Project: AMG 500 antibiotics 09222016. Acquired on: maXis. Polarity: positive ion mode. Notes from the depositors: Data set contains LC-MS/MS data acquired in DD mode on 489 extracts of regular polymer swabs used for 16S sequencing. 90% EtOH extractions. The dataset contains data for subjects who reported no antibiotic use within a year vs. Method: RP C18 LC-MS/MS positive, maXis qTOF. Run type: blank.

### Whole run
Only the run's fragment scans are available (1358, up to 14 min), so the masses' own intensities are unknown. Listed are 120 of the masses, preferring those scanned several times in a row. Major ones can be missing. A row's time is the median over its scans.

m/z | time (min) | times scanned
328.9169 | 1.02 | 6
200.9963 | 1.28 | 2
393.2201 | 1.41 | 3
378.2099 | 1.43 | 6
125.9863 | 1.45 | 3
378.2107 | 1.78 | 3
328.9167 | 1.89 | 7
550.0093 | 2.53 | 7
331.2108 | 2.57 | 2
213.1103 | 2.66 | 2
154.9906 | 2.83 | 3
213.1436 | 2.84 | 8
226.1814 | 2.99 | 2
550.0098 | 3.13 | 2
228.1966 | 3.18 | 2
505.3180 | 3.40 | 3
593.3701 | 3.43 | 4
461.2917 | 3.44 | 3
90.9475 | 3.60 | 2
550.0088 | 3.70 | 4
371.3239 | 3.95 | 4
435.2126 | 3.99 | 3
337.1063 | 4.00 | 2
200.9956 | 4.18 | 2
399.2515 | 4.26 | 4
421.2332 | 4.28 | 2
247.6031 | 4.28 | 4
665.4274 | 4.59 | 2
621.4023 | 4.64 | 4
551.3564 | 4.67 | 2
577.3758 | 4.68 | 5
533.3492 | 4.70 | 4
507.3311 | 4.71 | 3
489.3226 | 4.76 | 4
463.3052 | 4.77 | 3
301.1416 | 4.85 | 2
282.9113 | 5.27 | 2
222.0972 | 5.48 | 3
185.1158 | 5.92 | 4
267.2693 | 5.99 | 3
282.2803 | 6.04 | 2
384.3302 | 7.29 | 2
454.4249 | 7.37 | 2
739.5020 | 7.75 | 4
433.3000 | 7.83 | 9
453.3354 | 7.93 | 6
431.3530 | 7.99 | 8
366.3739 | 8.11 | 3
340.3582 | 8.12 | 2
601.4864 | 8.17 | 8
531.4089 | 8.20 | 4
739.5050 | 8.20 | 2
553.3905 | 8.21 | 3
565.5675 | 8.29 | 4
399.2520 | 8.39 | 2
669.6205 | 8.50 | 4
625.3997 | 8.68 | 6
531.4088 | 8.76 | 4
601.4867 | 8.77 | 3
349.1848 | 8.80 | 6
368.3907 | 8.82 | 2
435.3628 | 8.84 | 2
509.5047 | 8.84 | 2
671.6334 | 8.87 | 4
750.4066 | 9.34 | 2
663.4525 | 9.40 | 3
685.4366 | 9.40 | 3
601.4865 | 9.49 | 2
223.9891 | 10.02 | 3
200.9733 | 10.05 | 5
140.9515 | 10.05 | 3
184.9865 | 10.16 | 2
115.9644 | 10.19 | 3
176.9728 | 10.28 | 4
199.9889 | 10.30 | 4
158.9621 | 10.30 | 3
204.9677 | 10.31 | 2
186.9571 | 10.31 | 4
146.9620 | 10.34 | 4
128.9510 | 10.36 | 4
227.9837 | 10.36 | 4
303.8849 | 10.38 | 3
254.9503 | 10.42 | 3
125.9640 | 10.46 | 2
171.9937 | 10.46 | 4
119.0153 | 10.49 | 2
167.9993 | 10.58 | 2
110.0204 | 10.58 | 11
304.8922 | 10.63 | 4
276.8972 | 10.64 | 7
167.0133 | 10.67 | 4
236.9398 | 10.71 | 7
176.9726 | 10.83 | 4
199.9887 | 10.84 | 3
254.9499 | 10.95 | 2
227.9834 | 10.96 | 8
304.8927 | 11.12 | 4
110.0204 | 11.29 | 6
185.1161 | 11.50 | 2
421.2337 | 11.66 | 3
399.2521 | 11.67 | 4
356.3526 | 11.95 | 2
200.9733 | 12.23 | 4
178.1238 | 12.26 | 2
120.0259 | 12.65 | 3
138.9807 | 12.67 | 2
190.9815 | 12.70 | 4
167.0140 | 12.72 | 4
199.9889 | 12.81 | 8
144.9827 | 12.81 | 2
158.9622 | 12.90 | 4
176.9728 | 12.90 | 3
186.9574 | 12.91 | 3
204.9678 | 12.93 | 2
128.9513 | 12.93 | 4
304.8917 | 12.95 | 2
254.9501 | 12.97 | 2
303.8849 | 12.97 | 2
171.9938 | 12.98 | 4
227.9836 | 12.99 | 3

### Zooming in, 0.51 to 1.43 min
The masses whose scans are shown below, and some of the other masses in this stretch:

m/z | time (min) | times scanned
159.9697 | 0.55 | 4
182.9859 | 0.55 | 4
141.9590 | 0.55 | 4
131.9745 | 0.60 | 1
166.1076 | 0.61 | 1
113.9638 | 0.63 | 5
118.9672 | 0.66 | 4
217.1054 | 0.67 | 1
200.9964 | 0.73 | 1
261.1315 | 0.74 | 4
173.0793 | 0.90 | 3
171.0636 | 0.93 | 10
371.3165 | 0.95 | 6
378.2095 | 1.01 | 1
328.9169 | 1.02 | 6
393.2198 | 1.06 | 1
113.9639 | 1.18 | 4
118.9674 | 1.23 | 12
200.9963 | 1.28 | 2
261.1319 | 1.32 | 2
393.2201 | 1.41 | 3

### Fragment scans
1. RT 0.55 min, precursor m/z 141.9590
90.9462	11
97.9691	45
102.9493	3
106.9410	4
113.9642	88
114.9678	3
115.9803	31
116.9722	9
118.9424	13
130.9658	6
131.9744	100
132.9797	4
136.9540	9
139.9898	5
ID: Reads as inorganic or metal-containing ion. Confidence 0.80.

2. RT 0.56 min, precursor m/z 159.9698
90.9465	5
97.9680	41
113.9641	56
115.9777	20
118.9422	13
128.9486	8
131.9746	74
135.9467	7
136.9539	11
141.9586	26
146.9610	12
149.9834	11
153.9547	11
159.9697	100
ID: Reads as inorganic or metal-containing ion. Confidence 0.80.

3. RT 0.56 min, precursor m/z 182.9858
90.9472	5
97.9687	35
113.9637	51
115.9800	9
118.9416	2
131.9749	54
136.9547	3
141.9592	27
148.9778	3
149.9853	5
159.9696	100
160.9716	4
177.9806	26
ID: Reads as inorganic or metal-containing ion. Confidence 0.80.

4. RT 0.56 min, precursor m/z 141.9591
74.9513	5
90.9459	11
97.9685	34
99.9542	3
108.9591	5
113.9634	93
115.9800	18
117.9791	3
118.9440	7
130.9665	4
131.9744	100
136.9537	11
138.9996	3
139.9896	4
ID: Reads as inorganic or metal-containing ion. Confidence 0.80.

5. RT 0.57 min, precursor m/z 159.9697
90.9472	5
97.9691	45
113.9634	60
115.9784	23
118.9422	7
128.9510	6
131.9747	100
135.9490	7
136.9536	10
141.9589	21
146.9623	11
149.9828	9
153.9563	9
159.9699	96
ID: Reads as inorganic or metal-containing ion. Confidence 0.80.

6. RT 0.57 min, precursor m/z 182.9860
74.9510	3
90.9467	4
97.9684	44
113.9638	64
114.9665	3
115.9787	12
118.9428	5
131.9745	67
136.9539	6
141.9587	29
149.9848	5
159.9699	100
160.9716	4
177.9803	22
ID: Reads as inorganic or metal-containing ion. Confidence 0.80.

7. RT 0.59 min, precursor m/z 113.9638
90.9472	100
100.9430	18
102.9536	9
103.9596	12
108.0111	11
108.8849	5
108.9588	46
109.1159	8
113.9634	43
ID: Reads as inorganic or metal-containing ion. Confidence 0.80.

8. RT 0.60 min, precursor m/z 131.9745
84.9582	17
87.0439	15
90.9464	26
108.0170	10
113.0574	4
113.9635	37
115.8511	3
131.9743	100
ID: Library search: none. No formula scored well. Losses from the precursor: H2O to 113.9635.

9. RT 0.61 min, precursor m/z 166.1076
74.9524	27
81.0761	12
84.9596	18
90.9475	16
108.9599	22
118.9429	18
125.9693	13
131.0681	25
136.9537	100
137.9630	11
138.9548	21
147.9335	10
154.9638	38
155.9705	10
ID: Tentative composition C6H16NO4+. A better scan would help confirm this. Some main peaks are unassigned, so the spectrum may be mixed.

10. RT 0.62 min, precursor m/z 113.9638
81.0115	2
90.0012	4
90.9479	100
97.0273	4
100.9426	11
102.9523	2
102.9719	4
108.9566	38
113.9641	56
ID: Reads as inorganic or metal-containing ion. Confidence 0.80.

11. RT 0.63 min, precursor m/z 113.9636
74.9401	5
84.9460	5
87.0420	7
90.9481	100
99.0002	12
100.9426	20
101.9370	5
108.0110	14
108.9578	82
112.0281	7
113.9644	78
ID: Reads as inorganic or metal-containing ion. Confidence 0.80.

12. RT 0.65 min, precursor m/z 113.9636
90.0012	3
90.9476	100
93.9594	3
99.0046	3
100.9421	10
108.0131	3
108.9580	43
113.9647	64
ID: Reads as inorganic or metal-containing ion. Confidence 0.80.

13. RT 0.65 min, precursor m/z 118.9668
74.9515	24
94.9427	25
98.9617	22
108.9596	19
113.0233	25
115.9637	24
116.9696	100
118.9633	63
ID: Reads as inorganic or metal-containing ion. A better scan would help confirm this. Confidence 0.76.

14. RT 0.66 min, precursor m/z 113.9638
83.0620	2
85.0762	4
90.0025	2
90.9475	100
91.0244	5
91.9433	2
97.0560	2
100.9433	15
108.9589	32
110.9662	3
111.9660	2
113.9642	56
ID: Reads as inorganic or metal-containing ion. Confidence 0.80.

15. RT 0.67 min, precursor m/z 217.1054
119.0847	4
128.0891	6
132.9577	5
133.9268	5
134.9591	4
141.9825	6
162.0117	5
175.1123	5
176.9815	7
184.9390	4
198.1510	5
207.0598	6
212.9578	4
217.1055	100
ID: Tentative composition C9H14N4NaO+. A better scan would help confirm this.

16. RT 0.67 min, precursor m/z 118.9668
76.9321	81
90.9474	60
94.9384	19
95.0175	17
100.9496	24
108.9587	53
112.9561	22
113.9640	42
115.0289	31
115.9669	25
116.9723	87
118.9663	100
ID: Reads as inorganic or metal-containing ion. A better scan would help confirm this. Confidence 0.73.

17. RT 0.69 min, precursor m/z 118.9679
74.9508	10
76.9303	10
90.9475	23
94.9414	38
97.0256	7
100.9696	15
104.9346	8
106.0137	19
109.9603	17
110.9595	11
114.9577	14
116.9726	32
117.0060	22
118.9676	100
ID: Reads as inorganic or metal-containing ion. A better scan would help confirm this. Confidence 0.75.

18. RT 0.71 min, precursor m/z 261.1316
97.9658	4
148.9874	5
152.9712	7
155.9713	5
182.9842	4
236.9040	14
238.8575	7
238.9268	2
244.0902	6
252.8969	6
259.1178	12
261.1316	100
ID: Tentative composition C10H22NaO6+. This ion alone may not settle the call.

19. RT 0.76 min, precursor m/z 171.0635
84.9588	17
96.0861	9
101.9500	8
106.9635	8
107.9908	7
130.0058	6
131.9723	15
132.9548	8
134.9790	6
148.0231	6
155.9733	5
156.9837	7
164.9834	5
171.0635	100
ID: Tentative composition C6H12NaO4+. This ion alone may not settle the call.

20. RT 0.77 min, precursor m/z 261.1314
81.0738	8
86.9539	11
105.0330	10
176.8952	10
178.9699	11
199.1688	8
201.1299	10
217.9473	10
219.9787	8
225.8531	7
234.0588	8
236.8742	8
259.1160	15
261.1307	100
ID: Tentative composition C10H22NaO6+. This ion alone may not settle the call.

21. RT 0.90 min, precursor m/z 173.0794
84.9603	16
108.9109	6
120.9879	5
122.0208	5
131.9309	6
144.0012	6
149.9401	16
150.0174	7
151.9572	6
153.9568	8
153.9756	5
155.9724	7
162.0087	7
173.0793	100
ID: Tentative composition C6H14NaO4+. This spectrum alone may not be enough to confirm it.

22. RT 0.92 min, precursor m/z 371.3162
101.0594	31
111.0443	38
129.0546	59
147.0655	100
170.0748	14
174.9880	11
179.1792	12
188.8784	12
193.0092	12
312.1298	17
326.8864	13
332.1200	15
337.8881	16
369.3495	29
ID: Peaks explained: 147.0655 C6H11O4+, 129.0546 C6H9O3+. The ion is C22H43O4+. Confidence 0.95.

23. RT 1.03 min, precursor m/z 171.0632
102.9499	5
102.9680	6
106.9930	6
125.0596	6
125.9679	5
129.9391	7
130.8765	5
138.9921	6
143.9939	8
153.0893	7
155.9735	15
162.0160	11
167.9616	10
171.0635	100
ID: Tentative composition C6H12NaO4+. This ion alone may not settle the call.

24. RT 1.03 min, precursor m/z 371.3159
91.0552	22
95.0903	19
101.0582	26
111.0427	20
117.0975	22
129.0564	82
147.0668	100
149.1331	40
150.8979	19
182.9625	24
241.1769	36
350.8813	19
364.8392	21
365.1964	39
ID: Tentative composition C22H43O4+. Some main peaks are unassigned, so the spectrum may be mixed.

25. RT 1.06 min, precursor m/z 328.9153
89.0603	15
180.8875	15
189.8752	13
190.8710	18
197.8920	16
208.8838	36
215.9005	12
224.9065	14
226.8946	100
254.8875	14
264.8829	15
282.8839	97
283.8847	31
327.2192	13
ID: Reads as inorganic or metal-containing ion. A better scan would help confirm this. Confidence 0.78.

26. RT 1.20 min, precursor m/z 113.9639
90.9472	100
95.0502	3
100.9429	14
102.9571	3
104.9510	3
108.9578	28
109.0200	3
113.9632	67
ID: Reads as inorganic or metal-containing ion. Confidence 0.80.

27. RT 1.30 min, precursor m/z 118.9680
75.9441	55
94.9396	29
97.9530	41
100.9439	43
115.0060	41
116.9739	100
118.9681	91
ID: Reads as inorganic or metal-containing ion. A better scan would help confirm this. Confidence 0.77.

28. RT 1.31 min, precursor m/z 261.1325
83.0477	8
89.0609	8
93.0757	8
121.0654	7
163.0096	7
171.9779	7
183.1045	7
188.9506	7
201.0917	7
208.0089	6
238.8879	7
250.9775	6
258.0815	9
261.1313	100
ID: Tentative composition C10H22NaO6+. This ion alone may not settle the call.

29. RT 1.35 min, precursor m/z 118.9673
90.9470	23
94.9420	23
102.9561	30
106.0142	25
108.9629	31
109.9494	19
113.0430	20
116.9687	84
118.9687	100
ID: Reads as inorganic or metal-containing ion. A better scan would help confirm this. Confidence 0.76.

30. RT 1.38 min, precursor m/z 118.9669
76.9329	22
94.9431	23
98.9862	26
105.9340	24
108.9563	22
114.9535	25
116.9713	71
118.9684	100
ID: Reads as inorganic or metal-containing ion. A better scan would help confirm this. Confidence 0.78.

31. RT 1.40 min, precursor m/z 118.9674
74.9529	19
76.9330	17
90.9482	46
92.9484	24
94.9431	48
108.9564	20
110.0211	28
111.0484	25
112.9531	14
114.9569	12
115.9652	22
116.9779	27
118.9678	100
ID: Reads as inorganic or metal-containing ion. Confidence 0.80.

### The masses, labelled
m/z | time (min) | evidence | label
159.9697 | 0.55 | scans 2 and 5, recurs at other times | probably an inorganic or metal-containing ion (perhaps background, or a peak's tail)
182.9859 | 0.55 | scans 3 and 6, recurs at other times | probably an inorganic or metal-containing ion (perhaps background, or a peak's tail)
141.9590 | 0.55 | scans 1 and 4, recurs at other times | probably an inorganic or metal-containing ion (perhaps background, or a peak's tail)
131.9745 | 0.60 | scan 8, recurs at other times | no label (perhaps background, or a peak's tail)
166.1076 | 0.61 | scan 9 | tentatively C6H16NO4+ (the spectrum may be mixed)
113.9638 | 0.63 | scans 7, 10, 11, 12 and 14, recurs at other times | probably an inorganic or metal-containing ion (perhaps background, or a peak's tail)
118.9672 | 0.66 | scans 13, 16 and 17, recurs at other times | probably an inorganic or metal-containing ion (perhaps background, or a peak's tail)
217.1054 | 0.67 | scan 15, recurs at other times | tentatively C9H14N4NaO+ (perhaps background, or a peak's tail)
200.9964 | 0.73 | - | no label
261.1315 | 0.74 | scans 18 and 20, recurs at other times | tentatively C10H22NaO6+ (perhaps background, or a peak's tail)
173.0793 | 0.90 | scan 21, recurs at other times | tentatively C6H14NaO4+ (perhaps background, or a peak's tail)
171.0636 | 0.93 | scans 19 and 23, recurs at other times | tentatively C6H12NaO4+ (perhaps background, or a peak's tail)
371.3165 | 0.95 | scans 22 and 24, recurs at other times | C22H43O4+ (perhaps background, or a peak's tail)
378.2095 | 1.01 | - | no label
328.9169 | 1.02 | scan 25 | probably an inorganic or metal-containing ion
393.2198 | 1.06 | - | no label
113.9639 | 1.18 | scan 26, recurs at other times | probably an inorganic or metal-containing ion (perhaps background, or a peak's tail)
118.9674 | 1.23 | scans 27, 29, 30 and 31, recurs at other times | probably an inorganic or metal-containing ion (perhaps background, or a peak's tail)
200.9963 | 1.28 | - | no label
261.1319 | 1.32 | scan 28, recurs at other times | tentatively C10H22NaO6+ (perhaps background, or a peak's tail)
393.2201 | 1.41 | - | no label